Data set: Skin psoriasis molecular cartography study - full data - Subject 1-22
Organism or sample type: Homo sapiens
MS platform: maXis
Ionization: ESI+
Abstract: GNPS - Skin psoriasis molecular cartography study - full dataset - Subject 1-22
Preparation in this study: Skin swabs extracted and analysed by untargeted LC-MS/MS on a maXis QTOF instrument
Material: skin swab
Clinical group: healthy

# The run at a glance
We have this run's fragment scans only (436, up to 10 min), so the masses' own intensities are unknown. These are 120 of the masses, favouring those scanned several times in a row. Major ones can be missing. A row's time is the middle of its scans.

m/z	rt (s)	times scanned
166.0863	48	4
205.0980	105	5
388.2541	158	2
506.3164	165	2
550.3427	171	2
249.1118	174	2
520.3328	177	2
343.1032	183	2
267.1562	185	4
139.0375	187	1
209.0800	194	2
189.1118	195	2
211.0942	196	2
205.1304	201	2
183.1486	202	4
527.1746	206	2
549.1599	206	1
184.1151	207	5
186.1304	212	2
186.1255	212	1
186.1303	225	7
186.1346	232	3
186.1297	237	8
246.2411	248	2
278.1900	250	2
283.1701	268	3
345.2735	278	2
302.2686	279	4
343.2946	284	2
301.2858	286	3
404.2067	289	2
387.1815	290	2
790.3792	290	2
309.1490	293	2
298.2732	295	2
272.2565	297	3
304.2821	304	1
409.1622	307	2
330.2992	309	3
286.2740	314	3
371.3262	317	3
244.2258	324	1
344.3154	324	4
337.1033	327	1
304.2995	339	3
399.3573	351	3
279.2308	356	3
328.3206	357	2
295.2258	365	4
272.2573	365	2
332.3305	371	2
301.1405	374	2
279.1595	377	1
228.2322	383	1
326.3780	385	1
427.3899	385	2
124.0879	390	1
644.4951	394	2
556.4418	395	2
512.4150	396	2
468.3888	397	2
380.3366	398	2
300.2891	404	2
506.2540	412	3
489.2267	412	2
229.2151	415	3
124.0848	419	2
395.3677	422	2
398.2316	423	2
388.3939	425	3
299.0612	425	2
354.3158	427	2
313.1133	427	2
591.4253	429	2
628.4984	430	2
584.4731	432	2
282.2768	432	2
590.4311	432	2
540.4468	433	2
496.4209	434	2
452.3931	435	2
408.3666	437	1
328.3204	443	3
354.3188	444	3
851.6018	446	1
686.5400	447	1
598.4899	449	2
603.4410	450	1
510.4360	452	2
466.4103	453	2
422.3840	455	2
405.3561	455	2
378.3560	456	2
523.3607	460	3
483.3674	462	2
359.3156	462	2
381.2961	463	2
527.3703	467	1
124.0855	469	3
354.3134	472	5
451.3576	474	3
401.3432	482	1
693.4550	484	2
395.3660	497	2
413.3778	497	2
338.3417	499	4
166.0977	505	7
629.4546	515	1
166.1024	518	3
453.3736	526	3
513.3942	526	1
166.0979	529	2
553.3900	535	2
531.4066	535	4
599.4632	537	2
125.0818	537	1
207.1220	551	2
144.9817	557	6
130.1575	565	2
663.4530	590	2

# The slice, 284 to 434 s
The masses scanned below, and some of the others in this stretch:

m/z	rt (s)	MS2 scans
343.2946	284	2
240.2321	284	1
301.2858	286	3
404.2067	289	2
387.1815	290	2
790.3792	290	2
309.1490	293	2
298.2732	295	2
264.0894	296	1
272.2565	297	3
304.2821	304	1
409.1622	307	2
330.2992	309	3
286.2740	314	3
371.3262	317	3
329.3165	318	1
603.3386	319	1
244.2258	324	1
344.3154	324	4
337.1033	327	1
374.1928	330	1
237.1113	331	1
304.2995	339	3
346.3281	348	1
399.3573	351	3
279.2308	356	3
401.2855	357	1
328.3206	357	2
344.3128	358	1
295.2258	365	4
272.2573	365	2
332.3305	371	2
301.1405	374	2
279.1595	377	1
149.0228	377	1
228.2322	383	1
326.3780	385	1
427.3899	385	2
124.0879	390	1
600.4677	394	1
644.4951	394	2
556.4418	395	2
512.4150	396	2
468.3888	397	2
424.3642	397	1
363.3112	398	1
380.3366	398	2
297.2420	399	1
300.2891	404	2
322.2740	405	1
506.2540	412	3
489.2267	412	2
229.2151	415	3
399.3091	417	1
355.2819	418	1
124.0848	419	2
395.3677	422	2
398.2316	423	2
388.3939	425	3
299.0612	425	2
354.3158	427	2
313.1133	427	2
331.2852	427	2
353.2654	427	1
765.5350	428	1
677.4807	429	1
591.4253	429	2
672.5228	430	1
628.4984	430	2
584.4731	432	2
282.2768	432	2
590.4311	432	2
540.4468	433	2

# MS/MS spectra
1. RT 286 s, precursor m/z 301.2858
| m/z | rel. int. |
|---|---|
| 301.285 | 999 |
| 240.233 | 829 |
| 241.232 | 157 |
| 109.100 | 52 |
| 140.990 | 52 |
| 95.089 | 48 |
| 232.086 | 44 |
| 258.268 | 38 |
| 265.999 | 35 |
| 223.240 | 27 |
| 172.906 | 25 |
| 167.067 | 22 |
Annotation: C17H37N2O2+; most likely C17H36N2O2 as [M+H]+. No structure assigned. This scan alone may not settle the call. (p = 0.90).
Structure candidates for C17H36N2O2 [M+H]+, most likely first: lauramidopropyl dimethylamine oxide, CCCCCCCCCCCC(=O)NCCC[N+](C)(C)[O-], p=45%; none of these, p=55%

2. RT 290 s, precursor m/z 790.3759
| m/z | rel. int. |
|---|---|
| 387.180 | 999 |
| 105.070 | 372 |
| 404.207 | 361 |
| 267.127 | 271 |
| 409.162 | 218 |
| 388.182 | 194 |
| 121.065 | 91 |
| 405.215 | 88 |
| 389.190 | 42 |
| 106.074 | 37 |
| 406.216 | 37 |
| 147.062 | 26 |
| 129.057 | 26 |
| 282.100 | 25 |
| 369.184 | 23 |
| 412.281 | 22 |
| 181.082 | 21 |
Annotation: Ion formula probably C44H56NO12+. This ion alone may not settle the call. (p = 0.59)

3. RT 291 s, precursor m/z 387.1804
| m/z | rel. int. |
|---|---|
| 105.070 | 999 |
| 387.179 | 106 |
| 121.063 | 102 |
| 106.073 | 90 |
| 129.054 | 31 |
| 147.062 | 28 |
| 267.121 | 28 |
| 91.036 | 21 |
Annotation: C22H27O6+; most likely C22H26O6 as [M+H]+. No structure assigned. This scan alone may not settle the call. (p = 0.77).
Structure candidates for C22H26O6 [M+H]+, most likely first: Cc1ccc(C2OC3COC(c4ccc(C)cc4)OC3C(C(O)CO)O2)cc1, p=42%; Cc1ccccc1C1OC2COC(c3ccccc3C)OC2C(C(O)CO)O1, p=6%; Cc1ccc(C2OCC(C3OC(c4ccc(C)cc4)OC3C(O)CO)O2)cc1, p=3%; Cc1ccc(C2OCC(C(O)C(O)C3COC(c4ccc(C)cc4)O3)O2)cc1, p=3%; none of these, p=46%

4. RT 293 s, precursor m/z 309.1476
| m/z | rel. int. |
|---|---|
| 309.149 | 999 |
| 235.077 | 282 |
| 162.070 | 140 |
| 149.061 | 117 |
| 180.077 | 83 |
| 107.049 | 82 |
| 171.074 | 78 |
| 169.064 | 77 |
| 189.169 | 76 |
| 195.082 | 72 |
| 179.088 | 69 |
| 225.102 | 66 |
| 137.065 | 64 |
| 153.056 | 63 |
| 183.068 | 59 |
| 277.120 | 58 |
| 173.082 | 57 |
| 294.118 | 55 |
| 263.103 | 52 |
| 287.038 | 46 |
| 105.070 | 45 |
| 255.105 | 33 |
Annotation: Fragments: 235.077 C16H11O2+, 107.049 C7H7O+. Ion formula probably C20H21O3+.

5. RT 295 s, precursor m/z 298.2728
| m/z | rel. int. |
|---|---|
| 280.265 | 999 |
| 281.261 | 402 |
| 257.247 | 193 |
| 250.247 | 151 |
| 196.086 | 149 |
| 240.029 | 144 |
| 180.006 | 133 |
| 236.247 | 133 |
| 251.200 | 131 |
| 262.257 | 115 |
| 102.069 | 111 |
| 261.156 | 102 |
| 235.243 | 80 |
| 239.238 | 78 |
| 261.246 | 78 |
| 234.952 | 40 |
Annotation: Fragment formulas: 280.265 C18H34NO+, 257.247 C16H33O2+, 239.238 C16H31O+, 235.243 C17H31+. C18H36NO2+; most likely C18H35NO2 as [M+H]+. No structure assigned.

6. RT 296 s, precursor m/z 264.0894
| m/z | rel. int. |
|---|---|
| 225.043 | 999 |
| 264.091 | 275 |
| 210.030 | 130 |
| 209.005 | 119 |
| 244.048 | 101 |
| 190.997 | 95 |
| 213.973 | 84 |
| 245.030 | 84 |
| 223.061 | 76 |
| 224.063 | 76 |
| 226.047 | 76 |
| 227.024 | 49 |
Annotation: Likely siloxane background ion. This scan alone may not settle the call. (p = 0.93)

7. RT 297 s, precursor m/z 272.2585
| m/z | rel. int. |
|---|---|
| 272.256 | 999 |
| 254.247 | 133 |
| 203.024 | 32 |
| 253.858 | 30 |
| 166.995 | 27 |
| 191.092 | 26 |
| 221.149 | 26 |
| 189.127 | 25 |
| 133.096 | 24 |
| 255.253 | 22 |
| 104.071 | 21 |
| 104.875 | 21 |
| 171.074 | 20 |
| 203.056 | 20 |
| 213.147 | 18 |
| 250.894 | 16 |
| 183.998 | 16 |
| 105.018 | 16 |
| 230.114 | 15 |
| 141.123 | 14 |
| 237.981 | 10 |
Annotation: Fragments: 254.247 C16H32NO+, 104.071 C4H10NO2+. Composition C16H34NO2+; not identified further.

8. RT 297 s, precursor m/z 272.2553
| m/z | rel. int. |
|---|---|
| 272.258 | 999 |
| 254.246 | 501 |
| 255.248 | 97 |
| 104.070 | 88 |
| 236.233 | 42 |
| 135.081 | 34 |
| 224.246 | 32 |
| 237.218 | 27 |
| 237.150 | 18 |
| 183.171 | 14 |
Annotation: Fragment formulas: 254.246 C16H32NO+, 104.070 C4H10NO2+. Ion formula probably C16H34NO2+. (p = 0.79)

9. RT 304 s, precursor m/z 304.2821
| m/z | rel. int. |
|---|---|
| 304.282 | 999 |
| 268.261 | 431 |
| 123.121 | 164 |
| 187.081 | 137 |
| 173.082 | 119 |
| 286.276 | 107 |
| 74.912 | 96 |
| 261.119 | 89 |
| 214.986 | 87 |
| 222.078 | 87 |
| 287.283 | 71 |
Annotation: Ion formula probably C17H38NO3+. This scan alone may not settle the call.

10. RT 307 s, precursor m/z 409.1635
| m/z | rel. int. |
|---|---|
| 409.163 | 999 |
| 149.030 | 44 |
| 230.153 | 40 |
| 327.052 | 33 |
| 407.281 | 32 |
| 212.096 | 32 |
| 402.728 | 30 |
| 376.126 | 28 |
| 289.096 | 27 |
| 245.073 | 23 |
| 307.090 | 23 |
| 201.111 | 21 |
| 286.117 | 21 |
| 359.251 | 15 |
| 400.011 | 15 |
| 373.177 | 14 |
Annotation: Ion formula probably C22H26NaO6+. This scan alone may not settle the call.

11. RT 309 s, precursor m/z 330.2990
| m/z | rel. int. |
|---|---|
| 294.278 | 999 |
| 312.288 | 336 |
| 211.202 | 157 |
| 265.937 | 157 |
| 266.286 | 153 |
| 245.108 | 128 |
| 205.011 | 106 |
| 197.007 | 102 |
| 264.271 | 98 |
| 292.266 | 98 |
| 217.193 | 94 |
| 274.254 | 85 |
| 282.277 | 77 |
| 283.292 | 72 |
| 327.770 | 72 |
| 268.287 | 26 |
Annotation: Composition C19H40NO3+; not identified further. This scan alone may not settle the call. (p = 0.94)

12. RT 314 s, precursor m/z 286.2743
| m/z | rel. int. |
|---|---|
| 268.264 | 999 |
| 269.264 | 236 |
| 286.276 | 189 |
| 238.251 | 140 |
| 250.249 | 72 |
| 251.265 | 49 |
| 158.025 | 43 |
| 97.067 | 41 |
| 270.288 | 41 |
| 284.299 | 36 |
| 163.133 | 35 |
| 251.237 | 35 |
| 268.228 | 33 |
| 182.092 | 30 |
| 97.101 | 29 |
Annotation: C17H36NO2+; most likely C17H35NO2 as [M+H]+. No structure assigned. This scan alone may not settle the call. (p = 0.90)

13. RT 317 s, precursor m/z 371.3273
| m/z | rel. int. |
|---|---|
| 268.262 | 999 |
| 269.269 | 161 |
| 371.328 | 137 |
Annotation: Ion formula probably C21H43N2O3+. (p = 0.77)

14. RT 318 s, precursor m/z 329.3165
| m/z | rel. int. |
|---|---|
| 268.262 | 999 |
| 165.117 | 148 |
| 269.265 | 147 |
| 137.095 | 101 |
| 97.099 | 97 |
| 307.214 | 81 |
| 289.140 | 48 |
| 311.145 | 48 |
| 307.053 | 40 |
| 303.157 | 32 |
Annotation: Peaks explained: 268.262 C17H34NO+, 137.095 C9H13O+. [M+H]+ of C19H40N2O2; a weak lead is N,N-dimethyl-3-(tetradecanoylamino)propan-1-amine oxide, CCCCCCCCCCCCCC(=O)NCCC[N+](C)(C)[O-] or something close to it. (p = 0.68)

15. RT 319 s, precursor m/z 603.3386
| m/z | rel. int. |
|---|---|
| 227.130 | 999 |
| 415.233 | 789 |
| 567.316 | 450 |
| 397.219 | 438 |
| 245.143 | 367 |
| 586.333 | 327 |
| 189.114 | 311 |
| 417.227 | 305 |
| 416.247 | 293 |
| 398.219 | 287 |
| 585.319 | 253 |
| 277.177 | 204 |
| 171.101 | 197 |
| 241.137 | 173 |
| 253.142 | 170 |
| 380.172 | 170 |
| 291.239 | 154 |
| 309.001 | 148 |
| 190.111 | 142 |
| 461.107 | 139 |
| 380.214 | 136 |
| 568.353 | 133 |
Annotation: Ion formula probably C30H51O12+. This scan alone may not settle the call.

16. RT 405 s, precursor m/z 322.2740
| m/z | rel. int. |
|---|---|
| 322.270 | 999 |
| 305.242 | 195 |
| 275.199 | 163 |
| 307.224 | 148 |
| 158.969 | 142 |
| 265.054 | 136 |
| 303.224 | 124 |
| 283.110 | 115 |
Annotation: Ion formula probably C18H37NNaO2+. This ion alone may not settle the call.

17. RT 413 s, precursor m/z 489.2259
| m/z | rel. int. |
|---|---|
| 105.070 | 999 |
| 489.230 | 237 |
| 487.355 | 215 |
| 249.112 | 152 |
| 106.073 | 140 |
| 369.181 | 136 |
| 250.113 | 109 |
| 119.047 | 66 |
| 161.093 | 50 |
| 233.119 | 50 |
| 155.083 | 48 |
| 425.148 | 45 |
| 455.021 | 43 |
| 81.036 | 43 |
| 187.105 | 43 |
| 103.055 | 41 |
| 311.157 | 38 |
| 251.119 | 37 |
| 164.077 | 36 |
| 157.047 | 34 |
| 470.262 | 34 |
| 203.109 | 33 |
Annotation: Ion formula probably C30H33O6+. This ion alone may not settle the call. (p = 0.90)

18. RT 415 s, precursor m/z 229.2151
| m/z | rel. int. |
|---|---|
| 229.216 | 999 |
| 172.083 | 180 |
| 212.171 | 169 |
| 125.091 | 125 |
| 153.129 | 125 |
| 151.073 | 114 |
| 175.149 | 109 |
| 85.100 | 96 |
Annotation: Composition C14H29O2+; not identified further. This scan alone may not settle the call.

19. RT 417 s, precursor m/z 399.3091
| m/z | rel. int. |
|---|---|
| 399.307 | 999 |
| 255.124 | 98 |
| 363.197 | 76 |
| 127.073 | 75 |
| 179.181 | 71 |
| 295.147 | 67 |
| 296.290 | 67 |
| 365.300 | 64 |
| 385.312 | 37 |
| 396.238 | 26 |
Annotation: Ion formula probably C21H44NaO5+. This ion alone may not settle the call.

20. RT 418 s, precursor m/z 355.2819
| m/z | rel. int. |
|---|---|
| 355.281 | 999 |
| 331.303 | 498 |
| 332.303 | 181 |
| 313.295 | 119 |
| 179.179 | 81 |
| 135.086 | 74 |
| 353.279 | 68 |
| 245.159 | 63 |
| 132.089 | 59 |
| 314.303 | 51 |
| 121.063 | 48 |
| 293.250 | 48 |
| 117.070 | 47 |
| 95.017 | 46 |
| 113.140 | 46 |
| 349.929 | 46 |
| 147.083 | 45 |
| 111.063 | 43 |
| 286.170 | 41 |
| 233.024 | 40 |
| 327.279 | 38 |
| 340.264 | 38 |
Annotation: Ion formula probably C21H39O4+. This scan alone may not settle the call.

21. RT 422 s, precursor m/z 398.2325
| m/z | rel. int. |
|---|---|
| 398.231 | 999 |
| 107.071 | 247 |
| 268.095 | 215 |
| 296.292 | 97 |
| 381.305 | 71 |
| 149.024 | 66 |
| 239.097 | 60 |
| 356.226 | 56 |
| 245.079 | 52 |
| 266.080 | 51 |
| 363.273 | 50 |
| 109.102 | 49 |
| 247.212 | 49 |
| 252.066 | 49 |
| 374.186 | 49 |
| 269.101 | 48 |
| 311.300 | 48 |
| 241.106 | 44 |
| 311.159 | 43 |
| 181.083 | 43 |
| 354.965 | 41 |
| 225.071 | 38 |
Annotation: Fragments: 268.095 C16H14NO3+, 107.071 C4H11O3+. [M+H]+ of C24H31NO4; probably Diethylamino hydroxybenzoyl hexyl benzoate, CCCCCCOC(=O)c1ccccc1C(=O)c1ccc(N(CC)CC)cc1O or a near isomer.

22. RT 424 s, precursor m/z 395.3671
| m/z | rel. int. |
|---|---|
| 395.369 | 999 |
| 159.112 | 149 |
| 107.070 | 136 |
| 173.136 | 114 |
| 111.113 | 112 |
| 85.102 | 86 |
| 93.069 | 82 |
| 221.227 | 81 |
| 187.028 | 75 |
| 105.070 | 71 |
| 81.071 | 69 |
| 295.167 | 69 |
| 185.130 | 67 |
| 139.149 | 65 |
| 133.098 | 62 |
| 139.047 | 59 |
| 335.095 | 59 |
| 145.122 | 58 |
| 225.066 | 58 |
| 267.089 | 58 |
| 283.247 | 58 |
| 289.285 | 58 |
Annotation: Composition C29H47+; not identified further. This scan alone may not settle the call.

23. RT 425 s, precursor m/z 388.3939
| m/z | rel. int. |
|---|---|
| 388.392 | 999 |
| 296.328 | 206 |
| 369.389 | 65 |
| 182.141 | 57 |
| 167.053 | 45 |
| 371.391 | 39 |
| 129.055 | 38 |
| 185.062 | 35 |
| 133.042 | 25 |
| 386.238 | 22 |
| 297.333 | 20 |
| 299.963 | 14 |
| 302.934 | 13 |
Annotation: Composition C27H50N+; not identified further.

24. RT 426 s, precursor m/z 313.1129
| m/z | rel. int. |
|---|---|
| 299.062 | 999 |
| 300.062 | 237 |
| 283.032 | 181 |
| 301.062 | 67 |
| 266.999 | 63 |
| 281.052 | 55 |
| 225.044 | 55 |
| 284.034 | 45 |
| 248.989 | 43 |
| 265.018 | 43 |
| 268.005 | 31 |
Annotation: Likely siloxane background ion. (p = 0.95)

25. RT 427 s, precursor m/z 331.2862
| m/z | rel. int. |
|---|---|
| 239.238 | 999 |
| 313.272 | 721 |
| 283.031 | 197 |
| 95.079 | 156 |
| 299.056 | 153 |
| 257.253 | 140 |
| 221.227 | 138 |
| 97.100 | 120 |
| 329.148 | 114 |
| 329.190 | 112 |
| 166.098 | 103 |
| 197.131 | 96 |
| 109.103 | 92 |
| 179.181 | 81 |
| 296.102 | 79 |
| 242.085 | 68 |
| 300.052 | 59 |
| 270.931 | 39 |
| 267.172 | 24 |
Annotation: Peaks explained: 313.272 C19H37O3+, 239.238 C16H31O+, 221.227 C16H29+. A weak lead: MG 16:0, C19H38O4, [M+H]+. (p = 0.51)

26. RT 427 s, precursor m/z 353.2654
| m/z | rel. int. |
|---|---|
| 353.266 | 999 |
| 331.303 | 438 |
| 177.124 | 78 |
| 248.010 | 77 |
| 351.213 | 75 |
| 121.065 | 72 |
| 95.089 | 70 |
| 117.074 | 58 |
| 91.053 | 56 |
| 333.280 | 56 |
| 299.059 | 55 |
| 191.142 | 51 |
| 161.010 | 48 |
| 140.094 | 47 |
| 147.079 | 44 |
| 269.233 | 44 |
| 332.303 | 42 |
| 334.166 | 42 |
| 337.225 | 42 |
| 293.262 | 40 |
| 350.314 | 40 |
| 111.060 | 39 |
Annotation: Elutes with scan 25, and together they fit one molecule, C19H38O4, as [M+H]+ there and [M+Na]+ here. The ion is then C19H38NaO4+.

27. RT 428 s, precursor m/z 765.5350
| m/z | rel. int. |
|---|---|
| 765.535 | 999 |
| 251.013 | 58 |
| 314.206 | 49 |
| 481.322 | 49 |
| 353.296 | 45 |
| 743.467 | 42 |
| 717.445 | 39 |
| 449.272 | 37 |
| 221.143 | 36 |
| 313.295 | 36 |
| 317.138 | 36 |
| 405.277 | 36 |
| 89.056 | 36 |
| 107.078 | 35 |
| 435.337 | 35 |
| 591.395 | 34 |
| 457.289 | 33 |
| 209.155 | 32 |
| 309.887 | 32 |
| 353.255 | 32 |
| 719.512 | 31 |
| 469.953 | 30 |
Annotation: Ion formula probably C38H78NaO13+. This ion alone may not settle the call.

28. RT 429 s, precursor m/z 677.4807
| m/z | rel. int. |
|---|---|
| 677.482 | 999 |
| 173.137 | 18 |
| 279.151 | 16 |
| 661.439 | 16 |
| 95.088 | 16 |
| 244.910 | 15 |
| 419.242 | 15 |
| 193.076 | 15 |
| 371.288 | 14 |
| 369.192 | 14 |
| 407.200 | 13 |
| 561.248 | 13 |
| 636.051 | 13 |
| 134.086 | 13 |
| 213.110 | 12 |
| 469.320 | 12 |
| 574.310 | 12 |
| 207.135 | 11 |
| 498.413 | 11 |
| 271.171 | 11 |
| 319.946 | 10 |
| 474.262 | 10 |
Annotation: Ion formula probably C34H70NaO11+. This ion alone may not settle the call.

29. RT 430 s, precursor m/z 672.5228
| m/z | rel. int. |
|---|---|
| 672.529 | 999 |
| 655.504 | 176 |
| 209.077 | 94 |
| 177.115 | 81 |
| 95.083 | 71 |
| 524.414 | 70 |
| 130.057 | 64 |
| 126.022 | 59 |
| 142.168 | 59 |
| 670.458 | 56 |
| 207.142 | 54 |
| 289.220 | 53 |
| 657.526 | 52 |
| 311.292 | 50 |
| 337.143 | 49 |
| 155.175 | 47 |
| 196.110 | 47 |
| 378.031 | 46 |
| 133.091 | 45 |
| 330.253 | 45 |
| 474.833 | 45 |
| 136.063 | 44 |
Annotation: Ion formula probably C34H74NO11+. This scan alone may not settle the call.

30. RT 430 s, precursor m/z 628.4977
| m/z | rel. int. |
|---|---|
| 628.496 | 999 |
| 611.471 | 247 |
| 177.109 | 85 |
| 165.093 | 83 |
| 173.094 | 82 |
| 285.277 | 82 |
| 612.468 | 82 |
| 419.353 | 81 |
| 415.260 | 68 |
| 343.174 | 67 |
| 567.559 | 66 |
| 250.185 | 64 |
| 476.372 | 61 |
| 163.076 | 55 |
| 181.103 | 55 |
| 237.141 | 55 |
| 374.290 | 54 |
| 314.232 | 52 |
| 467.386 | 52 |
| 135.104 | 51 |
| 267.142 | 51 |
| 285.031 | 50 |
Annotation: Composition C32H70NO10+; not identified further. This scan alone may not settle the call.

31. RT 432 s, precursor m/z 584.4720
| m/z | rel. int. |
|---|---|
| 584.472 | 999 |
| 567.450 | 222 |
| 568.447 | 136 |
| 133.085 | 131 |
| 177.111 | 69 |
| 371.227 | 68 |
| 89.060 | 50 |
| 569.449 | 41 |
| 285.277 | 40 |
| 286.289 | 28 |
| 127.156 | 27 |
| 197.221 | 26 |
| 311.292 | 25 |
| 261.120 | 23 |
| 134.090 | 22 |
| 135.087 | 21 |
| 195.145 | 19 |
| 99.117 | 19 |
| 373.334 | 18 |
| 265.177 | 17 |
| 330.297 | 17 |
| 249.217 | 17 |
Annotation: Peaks explained: 567.450 C30H63O9+, 371.227 C16H35O9+, 177.111 C8H17O4+, 133.085 C6H13O3+. C30H66NO9+; most likely C30H62O9 as [M+NH4]+. No structure assigned. (p = 0.90). Likely class: Organooxygen compounds.
Structure candidates for C30H62O9 [M+NH4]+, most likely first: CCCCCCCCCCCCCCOCCOCCOCCOCCOCCOCCOCCOCCO, p=51%; none of these, p=49%

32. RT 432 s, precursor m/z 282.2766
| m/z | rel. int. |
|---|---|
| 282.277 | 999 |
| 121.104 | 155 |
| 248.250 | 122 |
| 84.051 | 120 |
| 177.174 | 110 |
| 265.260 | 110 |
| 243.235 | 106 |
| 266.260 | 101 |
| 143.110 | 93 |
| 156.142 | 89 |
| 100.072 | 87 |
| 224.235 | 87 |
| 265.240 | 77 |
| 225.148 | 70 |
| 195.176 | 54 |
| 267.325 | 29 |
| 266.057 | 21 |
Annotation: Ion formula probably C18H36NO+. This scan alone may not settle the call.

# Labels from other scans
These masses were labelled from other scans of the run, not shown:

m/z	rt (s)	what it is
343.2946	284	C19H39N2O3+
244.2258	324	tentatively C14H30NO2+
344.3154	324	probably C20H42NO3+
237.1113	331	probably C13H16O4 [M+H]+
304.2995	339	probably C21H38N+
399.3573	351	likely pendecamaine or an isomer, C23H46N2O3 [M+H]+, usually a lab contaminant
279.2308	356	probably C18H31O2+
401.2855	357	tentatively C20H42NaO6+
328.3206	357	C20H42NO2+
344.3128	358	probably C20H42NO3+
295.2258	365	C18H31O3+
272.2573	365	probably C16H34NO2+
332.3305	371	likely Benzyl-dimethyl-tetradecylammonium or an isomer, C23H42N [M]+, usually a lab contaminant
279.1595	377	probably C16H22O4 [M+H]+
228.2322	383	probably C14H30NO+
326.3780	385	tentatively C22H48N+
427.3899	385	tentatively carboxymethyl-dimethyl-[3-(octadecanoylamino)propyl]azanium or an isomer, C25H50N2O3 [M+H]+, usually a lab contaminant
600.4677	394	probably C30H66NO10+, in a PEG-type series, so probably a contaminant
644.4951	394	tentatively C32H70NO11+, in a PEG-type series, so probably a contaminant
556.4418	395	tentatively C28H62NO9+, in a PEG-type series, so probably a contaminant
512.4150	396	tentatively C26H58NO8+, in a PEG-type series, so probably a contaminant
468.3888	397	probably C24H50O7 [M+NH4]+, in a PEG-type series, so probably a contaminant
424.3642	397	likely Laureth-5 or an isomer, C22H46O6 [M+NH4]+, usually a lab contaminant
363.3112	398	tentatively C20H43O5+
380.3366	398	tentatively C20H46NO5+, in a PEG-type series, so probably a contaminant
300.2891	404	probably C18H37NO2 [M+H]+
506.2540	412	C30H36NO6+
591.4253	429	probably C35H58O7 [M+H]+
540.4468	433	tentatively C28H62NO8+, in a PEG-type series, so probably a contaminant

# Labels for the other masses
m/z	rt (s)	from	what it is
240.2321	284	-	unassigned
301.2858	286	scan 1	probably C17H36N2O2 [M+H]+
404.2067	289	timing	probably [M+NH4]+ of the molecule that gives 387.1815 (C22H26O6)
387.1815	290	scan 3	probably C22H26O6 [M+H]+
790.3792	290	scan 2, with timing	probably [2M+NH4]+ of the molecule that gives 387.1815 (C22H26O6)
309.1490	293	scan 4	tentatively C20H21O3+
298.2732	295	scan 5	probably C18H35NO2 [M+H]+
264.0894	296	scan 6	probably a siloxane background ion
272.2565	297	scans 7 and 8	probably C16H34NO2+
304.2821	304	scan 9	tentatively C17H38NO3+
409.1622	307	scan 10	tentatively C22H26NaO6+
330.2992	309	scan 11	probably C19H40NO3+
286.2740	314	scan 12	probably C17H35NO2 [M+H]+
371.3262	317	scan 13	tentatively C21H43N2O3+
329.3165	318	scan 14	tentatively N,N-dimethyl-3-(tetradecanoylamino)propan-1-amine oxide or an isomer, C19H40N2O2 [M+H]+, usually a lab contaminant
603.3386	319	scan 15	tentatively C30H51O12+
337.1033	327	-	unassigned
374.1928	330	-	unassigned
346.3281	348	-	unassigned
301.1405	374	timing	probably [M+Na]+ of the molecule that gives 279.1595 (C16H22O4)
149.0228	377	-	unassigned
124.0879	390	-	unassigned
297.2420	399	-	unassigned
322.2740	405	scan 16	tentatively C18H37NNaO2+
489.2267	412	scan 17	tentatively C30H33O6+
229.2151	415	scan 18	probably C14H29O2+
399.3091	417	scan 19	tentatively C21H44NaO5+
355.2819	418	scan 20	tentatively C21H39O4+
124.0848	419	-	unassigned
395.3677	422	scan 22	probably C29H47+
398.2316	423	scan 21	likely Diethylamino hydroxybenzoyl hexyl benzoate or an isomer, C24H31NO4 [M+H]+
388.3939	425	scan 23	probably C27H50N+
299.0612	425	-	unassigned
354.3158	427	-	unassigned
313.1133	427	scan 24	probably a siloxane background ion
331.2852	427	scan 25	tentatively MG 16:0, C19H38O4 [M+H]+
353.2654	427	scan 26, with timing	probably [M+Na]+ of the molecule that gives 331.2852 (tentatively MG 16:0)
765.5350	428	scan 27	tentatively C38H78NaO13+
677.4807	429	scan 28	tentatively C34H70NaO11+
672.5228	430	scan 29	tentatively C34H74NO11+, in a PEG-type series, so probably a contaminant
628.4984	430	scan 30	probably C32H70NO10+, in a PEG-type series, so probably a contaminant
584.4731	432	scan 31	probably C30H62O9 [M+NH4]+, in a PEG-type series, so probably a contaminant
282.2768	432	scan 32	tentatively C18H36NO+
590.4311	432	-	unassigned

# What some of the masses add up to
- At 290 s, 3 masses probably come from one molecule, C22H26O6: 387.1815 [M+H]+, 404.2067 [M+NH4]+ and 790.3792 [2M+NH4]+.
- At 377 s, 2 masses probably come from one molecule, C16H22O4: 279.1595 [M+H]+ and 301.1405 [M+Na]+.
- At 427 s, 2 masses probably come from one molecule, tentatively MG 16:0 (C19H38O4): 331.2852 [M+H]+ and 353.2654 [M+Na]+.